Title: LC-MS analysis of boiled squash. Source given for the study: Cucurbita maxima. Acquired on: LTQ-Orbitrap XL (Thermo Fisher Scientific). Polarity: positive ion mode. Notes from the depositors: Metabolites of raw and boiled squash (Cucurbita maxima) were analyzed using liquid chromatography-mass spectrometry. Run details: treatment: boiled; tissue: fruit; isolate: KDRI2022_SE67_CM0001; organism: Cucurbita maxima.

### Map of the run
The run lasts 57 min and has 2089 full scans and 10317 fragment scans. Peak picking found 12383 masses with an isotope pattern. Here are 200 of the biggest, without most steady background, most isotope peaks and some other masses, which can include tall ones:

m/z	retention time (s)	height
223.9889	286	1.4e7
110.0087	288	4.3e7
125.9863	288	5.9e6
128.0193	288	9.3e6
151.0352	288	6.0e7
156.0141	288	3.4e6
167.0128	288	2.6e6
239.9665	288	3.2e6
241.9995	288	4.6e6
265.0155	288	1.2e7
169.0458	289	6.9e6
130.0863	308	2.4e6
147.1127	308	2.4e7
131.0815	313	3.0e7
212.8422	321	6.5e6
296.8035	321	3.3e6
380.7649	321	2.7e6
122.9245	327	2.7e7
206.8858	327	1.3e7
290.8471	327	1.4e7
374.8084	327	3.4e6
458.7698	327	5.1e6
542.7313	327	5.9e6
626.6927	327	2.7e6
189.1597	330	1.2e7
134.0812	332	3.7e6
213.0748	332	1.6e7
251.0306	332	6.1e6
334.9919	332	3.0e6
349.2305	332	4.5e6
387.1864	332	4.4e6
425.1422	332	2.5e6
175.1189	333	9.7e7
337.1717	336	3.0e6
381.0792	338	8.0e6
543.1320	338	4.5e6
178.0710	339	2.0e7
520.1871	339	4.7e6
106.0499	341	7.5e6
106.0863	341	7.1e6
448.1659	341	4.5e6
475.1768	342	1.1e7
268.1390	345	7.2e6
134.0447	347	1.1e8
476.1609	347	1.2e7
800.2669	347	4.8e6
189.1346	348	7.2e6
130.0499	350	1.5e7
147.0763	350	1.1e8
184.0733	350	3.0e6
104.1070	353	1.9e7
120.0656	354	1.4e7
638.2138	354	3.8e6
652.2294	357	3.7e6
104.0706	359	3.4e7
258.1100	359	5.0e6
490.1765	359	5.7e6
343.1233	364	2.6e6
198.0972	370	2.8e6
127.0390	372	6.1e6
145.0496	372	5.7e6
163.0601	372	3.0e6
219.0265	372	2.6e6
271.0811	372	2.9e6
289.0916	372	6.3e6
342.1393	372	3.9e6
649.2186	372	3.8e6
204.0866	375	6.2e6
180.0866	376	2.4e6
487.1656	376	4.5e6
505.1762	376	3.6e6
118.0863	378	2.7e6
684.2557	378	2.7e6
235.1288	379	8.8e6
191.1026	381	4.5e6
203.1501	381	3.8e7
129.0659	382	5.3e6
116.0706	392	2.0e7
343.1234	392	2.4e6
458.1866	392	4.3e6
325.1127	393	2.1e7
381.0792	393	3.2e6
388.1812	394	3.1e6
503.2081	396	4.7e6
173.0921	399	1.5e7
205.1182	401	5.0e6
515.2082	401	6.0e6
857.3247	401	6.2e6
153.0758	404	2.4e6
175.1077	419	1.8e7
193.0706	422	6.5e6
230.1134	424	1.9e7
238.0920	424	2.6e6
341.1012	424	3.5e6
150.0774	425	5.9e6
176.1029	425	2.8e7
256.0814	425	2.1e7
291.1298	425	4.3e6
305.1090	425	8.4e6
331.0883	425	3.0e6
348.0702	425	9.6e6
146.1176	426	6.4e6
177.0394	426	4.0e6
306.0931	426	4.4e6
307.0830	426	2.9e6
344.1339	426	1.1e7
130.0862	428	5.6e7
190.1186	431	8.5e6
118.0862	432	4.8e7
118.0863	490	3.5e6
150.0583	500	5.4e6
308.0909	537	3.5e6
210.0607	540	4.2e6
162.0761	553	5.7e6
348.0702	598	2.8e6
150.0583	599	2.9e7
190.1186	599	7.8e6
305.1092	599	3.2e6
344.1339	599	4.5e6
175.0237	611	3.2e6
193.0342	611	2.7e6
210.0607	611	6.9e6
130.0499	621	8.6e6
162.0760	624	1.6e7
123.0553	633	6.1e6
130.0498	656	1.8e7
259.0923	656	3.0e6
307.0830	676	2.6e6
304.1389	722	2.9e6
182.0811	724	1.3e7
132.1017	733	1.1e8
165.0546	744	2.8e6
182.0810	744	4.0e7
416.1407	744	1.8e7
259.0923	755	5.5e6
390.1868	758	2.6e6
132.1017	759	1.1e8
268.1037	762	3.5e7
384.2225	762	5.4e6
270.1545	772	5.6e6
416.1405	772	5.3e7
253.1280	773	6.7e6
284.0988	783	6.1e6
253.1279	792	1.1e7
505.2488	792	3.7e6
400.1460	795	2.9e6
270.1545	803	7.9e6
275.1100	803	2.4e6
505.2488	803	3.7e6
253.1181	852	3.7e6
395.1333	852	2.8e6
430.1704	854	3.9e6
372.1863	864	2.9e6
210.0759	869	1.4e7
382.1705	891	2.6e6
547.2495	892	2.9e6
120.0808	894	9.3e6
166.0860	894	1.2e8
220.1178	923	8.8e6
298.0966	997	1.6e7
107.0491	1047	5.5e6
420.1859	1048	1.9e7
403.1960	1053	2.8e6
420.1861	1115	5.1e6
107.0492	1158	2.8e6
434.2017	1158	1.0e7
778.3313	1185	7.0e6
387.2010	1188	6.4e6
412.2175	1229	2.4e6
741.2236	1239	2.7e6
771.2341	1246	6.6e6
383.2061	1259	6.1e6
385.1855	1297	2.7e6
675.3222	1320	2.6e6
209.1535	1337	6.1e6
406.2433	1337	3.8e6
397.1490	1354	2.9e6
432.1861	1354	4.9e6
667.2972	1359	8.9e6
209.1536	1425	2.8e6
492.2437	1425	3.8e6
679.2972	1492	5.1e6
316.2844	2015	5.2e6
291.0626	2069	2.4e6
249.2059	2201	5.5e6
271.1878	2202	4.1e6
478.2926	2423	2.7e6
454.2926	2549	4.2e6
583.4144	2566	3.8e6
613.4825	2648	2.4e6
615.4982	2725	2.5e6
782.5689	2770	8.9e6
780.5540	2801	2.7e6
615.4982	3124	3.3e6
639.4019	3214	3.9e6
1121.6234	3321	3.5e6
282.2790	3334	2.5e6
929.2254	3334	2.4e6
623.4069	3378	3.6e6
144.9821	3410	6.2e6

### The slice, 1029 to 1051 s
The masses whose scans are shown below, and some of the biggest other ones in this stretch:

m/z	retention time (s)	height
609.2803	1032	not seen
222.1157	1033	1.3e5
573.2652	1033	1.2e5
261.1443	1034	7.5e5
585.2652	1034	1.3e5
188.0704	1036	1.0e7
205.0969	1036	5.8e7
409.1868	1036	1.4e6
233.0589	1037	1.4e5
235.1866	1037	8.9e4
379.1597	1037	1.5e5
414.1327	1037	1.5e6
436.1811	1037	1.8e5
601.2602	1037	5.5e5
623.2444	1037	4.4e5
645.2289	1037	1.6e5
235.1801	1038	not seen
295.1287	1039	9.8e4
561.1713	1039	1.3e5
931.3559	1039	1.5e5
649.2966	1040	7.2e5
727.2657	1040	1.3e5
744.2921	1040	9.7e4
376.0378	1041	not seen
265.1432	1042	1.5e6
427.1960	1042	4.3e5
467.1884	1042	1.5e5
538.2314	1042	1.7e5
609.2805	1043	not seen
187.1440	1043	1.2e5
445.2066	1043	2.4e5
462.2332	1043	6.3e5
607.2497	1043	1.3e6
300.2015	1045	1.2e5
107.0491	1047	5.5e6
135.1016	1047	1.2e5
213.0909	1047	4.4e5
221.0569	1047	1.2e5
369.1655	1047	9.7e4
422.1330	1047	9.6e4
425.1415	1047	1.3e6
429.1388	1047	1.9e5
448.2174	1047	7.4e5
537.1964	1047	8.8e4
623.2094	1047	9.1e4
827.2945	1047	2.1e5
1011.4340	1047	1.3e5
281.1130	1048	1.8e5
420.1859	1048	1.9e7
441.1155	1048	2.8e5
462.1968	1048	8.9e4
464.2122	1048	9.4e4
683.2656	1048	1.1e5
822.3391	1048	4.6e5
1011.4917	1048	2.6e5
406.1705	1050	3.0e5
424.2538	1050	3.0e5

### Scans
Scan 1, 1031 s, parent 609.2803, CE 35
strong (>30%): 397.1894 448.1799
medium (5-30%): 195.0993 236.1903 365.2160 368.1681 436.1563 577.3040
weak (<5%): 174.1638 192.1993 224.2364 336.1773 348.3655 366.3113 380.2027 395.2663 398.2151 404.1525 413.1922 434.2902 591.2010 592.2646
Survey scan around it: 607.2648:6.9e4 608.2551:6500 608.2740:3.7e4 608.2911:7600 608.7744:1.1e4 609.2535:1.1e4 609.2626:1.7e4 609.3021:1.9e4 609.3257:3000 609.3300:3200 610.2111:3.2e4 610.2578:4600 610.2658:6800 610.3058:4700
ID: Likely Reserpine, COC(=O)C1C2CC3c4[nH]c5cc(OC)ccc5c4CCN3CC2CC(OC(=O)c2cc(OC)c(OC)c(OC)c2)C1OC or a close isomer (C33H40N2O9, [M+H]+). A better scan would help confirm this. Confidence 0.76.
Structure candidates for C33H40N2O9 [M+H]+, most likely first: Reserpine, COC(=O)C1C2CC3c4[nH]c5cc(OC)ccc5c4CCN3CC2CC(OC(=O)c2cc(OC)c(OC)c(OC)c2)C1OC (40%) | Methoserpidine, COC(=O)C1C2CC3c4[nH]c5ccc(OC)cc5c4CCN3CC2CC(OC(=O)c2cc(OC)c(OC)c(OC)c2)C1OC (14%) | none of these (46%)
Peaks: m/z 195.0993 C6H15N2O5+ | m/z 365.2160 C17H33O8+ | m/z 436.1563 C21H26NO9+ | m/z 448.1799 C26H26NO6+

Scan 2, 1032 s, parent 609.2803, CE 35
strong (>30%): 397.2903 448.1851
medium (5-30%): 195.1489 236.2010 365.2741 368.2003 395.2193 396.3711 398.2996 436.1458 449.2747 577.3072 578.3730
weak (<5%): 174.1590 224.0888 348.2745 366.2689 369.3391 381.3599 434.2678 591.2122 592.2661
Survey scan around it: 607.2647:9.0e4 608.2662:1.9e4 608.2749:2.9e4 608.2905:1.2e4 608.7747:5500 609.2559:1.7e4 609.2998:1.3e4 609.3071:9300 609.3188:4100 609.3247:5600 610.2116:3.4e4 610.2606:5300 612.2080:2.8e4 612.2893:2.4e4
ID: Likely Reserpine, COC(=O)C1C2CC3c4[nH]c5cc(OC)ccc5c4CCN3CC2CC(OC(=O)c2cc(OC)c(OC)c(OC)c2)C1OC or a close isomer (C33H40N2O9, [M+H]+). A better scan would help confirm this. Confidence 0.76.
Structure candidates for C33H40N2O9 [M+H]+, most likely first: Reserpine, COC(=O)C1C2CC3c4[nH]c5cc(OC)ccc5c4CCN3CC2CC(OC(=O)c2cc(OC)c(OC)c(OC)c2)C1OC (40%) | Methoserpidine, COC(=O)C1C2CC3c4[nH]c5ccc(OC)cc5c4CCN3CC2CC(OC(=O)c2cc(OC)c(OC)c(OC)c2)C1OC (14%) | none of these (46%)
Peaks: m/z 195.1489 C11H19N2O+ | m/z 236.2010 C15H26NO+ | m/z 368.2003 C26H26NO+ | m/z 397.2903 C30H37+

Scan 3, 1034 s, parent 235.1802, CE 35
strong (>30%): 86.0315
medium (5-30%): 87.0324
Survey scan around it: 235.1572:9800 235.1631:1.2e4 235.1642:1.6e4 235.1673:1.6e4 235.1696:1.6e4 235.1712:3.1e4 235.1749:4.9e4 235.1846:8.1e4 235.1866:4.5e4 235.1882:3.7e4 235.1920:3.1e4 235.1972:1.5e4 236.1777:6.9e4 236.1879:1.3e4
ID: Tentative composition C14H23N2O+. Some main peaks are unassigned, so the spectrum may be mixed.

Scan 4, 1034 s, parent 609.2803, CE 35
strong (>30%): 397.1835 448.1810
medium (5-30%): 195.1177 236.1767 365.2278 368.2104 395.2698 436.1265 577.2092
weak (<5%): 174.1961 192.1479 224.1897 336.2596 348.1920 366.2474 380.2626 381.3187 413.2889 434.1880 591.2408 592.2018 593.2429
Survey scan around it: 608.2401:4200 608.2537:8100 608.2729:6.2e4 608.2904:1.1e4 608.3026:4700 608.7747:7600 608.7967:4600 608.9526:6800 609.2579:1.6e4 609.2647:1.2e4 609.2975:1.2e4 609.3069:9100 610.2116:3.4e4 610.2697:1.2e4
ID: Likely Reserpine, COC(=O)C1C2CC3c4[nH]c5cc(OC)ccc5c4CCN3CC2CC(OC(=O)c2cc(OC)c(OC)c(OC)c2)C1OC or a close isomer (C33H40N2O9, [M+H]+). A better scan would help confirm this. Confidence 0.74.
Structure candidates for C33H40N2O9 [M+H]+, most likely first: Reserpine, COC(=O)C1C2CC3c4[nH]c5cc(OC)ccc5c4CCN3CC2CC(OC(=O)c2cc(OC)c(OC)c(OC)c2)C1OC (40%) | Methoserpidine, COC(=O)C1C2CC3c4[nH]c5ccc(OC)cc5c4CCN3CC2CC(OC(=O)c2cc(OC)c(OC)c(OC)c2)C1OC (14%) | none of these (46%)
Peaks: m/z 195.1177 C15H15+

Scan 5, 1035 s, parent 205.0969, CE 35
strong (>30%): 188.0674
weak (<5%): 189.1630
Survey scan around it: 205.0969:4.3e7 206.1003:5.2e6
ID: Tentative composition C11H13N2O2+. A better scan would help confirm this.

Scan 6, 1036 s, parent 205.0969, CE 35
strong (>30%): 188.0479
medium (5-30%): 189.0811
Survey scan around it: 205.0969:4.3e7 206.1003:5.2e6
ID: Tentative composition C11H13N2O2+. A better scan would help confirm this. Some main peaks are unassigned, so the spectrum may be mixed.

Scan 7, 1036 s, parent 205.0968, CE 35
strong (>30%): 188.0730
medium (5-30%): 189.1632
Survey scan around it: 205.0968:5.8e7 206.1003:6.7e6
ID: Tentative composition C11H13N2O2+. A better scan would help confirm this.

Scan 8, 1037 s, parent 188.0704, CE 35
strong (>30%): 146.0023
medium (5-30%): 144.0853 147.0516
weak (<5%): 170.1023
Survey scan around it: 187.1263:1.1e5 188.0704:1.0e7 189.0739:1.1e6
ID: Comes out with scan 5, and together they fit one molecule, C11H12N2O2, as [M+H]+ there and [M+H-NH3]+ here. The ion is then C11H10NO2+.

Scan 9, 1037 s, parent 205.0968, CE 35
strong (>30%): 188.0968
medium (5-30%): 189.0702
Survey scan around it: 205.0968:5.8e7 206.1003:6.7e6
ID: Tentative composition C11H13N2O2+. A better scan would help confirm this. Some main peaks are unassigned, so the spectrum may be mixed.

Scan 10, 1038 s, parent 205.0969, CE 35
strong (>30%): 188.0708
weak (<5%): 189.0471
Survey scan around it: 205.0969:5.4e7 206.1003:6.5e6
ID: Composition C11H13N2O2+; not identified further. Confidence 0.92.
Peaks: m/z 188.0708 C11H10NO2+

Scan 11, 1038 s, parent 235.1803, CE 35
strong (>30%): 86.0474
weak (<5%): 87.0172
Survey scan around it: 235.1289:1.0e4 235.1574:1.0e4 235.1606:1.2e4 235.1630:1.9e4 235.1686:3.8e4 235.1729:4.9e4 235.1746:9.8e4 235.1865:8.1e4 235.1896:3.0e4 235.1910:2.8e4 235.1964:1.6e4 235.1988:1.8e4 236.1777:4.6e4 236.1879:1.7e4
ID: Tentative composition C14H23N2O+. Confidence 0.63.

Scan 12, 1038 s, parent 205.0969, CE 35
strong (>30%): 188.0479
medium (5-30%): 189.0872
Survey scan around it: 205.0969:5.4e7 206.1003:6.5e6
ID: Tentative composition C11H13N2O2+. A better scan would help confirm this. Some main peaks are unassigned, so the spectrum may be mixed.

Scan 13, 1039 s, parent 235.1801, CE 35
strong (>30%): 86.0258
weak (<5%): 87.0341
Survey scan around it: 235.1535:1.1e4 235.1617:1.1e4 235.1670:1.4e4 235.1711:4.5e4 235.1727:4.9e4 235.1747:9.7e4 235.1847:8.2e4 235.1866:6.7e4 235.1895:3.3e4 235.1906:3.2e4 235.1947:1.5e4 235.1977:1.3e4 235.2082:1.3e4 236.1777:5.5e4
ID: Tentative composition C14H23N2O+. Some main peaks are unassigned, so the spectrum may be mixed.

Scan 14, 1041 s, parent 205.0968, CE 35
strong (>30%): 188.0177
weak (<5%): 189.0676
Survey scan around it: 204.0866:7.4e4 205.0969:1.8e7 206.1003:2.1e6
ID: Composition C11H13N2O2+; not identified further. A better scan would help confirm this. Some main peaks are unassigned, so the spectrum may be mixed.

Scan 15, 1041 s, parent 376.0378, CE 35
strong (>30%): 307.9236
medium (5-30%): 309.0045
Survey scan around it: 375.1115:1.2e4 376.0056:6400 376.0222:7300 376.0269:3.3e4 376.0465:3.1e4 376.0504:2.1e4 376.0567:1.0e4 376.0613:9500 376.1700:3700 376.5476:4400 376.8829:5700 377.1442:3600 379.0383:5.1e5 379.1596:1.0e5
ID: Composition C15H17Cl3N3O2+; not identified further. A better scan would help confirm this. Some main peaks are unassigned, so the spectrum may be mixed.

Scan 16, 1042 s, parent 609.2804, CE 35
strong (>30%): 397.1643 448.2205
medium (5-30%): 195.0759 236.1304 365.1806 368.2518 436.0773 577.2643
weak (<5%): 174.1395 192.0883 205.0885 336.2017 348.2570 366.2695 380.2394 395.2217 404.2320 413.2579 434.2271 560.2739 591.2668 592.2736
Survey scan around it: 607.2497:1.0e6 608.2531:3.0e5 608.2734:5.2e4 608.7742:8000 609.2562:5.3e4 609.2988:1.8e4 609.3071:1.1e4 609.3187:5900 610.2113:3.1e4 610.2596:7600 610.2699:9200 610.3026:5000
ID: Likely Reserpine, COC(=O)C1C2CC3c4[nH]c5cc(OC)ccc5c4CCN3CC2CC(OC(=O)c2cc(OC)c(OC)c(OC)c2)C1OC or a close isomer (C33H40N2O9, [M+H]+). A better scan would help confirm this. Confidence 0.74.
Structure candidates for C33H40N2O9 [M+H]+, most likely first: Reserpine, COC(=O)C1C2CC3c4[nH]c5cc(OC)ccc5c4CCN3CC2CC(OC(=O)c2cc(OC)c(OC)c(OC)c2)C1OC (39%) | Methoserpidine, COC(=O)C1C2CC3c4[nH]c5ccc(OC)cc5c4CCN3CC2CC(OC(=O)c2cc(OC)c(OC)c(OC)c2)C1OC (11%) | none of these (50%)
Peaks: m/z 195.0759 C9H11N2O3+ | m/z 365.1806 C16H29O9+

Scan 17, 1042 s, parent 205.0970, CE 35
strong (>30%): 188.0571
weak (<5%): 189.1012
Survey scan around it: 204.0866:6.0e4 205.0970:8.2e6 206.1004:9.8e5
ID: Composition C11H13N2O2+; not identified further. A better scan would help confirm this.

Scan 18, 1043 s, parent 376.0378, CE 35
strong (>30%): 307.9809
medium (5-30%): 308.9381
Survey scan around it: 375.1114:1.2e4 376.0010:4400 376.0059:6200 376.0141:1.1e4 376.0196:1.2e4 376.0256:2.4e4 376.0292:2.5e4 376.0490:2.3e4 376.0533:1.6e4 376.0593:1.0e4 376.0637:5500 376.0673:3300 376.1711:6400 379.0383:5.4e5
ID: Composition C15H17Cl3N3O2+; not identified further. A better scan would help confirm this.

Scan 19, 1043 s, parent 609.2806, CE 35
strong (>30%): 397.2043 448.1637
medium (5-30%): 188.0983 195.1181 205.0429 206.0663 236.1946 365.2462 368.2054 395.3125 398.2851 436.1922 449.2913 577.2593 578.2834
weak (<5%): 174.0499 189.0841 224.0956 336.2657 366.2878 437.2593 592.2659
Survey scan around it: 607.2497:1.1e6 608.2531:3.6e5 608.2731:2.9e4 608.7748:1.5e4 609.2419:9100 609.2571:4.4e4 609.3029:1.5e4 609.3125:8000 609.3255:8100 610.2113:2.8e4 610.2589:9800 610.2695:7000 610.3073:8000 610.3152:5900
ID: Tentatively Reserpine, COC(=O)C1C2CC3c4[nH]c5cc(OC)ccc5c4CCN3CC2CC(OC(=O)c2cc(OC)c(OC)c(OC)c2)C1OC (C33H40N2O9, [M+H]+). Confidence 0.62.
Structure candidates for C33H40N2O9 [M+H]+, most likely first: Reserpine, COC(=O)C1C2CC3c4[nH]c5cc(OC)ccc5c4CCN3CC2CC(OC(=O)c2cc(OC)c(OC)c(OC)c2)C1OC (62%) | none of these (38%)
Peaks: m/z 195.1181 C15H15+ | m/z 206.0663 C7H12NO6+ | m/z 368.2054 C19H30NO6+ | m/z 398.2851 C29H36N+ | m/z 577.2593 C32H37N2O8+

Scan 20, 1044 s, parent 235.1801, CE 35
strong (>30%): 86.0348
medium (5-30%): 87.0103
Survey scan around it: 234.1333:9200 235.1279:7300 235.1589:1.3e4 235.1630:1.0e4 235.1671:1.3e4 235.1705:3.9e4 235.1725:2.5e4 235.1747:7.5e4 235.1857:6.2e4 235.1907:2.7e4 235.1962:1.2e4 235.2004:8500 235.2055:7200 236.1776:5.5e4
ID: Tentative composition C14H23N2O+. Some main peaks are unassigned, so the spectrum may be mixed.

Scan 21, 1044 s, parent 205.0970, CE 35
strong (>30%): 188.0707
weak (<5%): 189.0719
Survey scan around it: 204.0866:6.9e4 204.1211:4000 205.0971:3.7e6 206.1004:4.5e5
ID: Likely formula C11H12N2O2 ([M+H]+, ion C11H13N2O2+). Confidence 0.99.
Structure candidates for C11H12N2O2 [M+H]+, most likely first: Tryptophan, NC(Cc1c[nH]c2ccccc12)C(=O)O (41%) | 2-(1H-indol-3-ylmethylamino)acetic acid, O=C(O)CNCc1c[nH]c2ccccc12 (20%) | none of these (39%)
Peaks: m/z 188.0707 C11H10NO2+

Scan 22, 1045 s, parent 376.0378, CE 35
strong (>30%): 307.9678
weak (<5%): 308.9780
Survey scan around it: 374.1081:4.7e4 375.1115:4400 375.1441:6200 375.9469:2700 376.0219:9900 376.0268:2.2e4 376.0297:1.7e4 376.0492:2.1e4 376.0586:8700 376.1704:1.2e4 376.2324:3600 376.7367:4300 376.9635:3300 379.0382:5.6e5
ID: Likely Prochloraz, CCCN(CCOc1c(Cl)cc(Cl)cc1Cl)C(=O)n1ccnc1 (C15H16Cl3N3O2, [M+H]+). A better scan would help confirm this. Confidence 0.81.
Structure candidates for C15H16Cl3N3O2 [M+H]+, most likely first: Prochloraz, CCCN(CCOc1c(Cl)cc(Cl)cc1Cl)C(=O)n1ccnc1 (81%) | none of these (19%)

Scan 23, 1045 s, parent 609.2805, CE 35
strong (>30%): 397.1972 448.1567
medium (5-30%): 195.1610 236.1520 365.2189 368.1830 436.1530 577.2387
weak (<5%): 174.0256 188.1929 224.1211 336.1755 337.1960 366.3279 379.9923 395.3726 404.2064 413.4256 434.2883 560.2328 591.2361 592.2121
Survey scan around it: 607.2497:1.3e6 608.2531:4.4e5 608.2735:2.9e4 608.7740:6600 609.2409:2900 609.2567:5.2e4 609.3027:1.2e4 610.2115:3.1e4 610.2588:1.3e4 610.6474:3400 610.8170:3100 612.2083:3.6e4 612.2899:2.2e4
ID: Tentatively Reserpine, COC(=O)C1C2CC3c4[nH]c5cc(OC)ccc5c4CCN3CC2CC(OC(=O)c2cc(OC)c(OC)c(OC)c2)C1OC (C33H40N2O9, [M+H]+). A better scan would help confirm this. Confidence 0.57.
Structure candidates for C33H40N2O9 [M+H]+, most likely first: Reserpine, COC(=O)C1C2CC3c4[nH]c5cc(OC)ccc5c4CCN3CC2CC(OC(=O)c2cc(OC)c(OC)c(OC)c2)C1OC (57%) | Methoserpidine, COC(=O)C1C2CC3c4[nH]c5ccc(OC)cc5c4CCN3CC2CC(OC(=O)c2cc(OC)c(OC)c(OC)c2)C1OC (17%) | none of these (26%)
Peaks: m/z 448.1567 C22H26NO9+

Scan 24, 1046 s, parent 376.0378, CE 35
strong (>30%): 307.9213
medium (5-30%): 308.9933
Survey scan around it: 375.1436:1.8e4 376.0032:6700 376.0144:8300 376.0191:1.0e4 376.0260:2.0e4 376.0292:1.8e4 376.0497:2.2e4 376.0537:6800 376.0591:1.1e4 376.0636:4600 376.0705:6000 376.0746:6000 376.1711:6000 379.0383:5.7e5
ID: Composition C15H17Cl3N3O2+; not identified further. A better scan would help confirm this. Some main peaks are unassigned, so the spectrum may be mixed.

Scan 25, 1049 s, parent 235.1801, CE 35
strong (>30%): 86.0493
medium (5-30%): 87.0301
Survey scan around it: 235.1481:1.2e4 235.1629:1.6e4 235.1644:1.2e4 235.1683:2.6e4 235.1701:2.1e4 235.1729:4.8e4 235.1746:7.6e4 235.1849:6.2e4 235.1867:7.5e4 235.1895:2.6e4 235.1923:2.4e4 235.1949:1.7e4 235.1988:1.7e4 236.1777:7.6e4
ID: Tentative composition C14H23N2O+. Some main peaks are unassigned, so the spectrum may be mixed.

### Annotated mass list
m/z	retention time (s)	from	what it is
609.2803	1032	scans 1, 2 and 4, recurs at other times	likely Reserpine or an isomer, C33H40N2O9 [M+H]+, often an added standard (not in the survey scan, so doubtful) (perhaps background, or a peak's tail)
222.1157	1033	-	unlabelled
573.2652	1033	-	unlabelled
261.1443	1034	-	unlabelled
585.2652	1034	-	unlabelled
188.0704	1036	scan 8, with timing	probably [M+H-NH3]+ of the molecule that gives 205.0969 (C11H12N2O2)
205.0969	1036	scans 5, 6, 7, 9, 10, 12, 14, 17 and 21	probably C11H12N2O2 [M+H]+
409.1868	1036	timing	probably [2M+H]+ of the molecule that gives 205.0969 (C11H12N2O2)
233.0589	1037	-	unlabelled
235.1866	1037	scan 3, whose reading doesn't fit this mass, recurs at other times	unlabelled (perhaps background, or a peak's tail)
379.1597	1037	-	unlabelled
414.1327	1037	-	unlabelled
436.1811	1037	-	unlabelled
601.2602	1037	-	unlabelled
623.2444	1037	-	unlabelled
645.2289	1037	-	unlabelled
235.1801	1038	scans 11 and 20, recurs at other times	tentatively C14H23N2O+ (not in the survey scan, so doubtful) (perhaps background, or a peak's tail)
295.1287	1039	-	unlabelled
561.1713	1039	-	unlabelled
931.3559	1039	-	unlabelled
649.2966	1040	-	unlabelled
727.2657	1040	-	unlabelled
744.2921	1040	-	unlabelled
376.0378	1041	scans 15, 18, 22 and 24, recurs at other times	likely Prochloraz, C15H16Cl3N3O2 [M+H]+ (not in the survey scan, so doubtful) (perhaps background, or a peak's tail)
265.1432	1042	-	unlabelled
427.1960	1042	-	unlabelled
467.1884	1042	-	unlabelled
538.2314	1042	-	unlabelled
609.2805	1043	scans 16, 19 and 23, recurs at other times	likely Reserpine or an isomer, C33H40N2O9 [M+H]+, often an added standard (not in the survey scan, so doubtful) (perhaps background, or a peak's tail)
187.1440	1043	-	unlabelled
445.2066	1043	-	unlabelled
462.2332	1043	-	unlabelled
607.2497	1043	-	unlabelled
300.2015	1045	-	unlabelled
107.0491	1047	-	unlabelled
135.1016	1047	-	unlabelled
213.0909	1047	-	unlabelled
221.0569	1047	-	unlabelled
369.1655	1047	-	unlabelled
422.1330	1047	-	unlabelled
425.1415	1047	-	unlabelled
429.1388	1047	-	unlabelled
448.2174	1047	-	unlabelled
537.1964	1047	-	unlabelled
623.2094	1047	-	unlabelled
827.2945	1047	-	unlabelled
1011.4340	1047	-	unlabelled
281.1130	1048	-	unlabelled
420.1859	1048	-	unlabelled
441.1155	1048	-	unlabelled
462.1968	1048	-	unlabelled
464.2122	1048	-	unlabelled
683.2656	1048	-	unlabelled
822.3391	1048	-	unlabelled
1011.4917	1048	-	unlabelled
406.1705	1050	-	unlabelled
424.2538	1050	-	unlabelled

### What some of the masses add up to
- At 1036 s, 3 masses probably come from one molecule, C11H12N2O2: 205.0969 [M+H]+, 409.1868 [2M+H]+ and 188.0704 [M+H-NH3]+.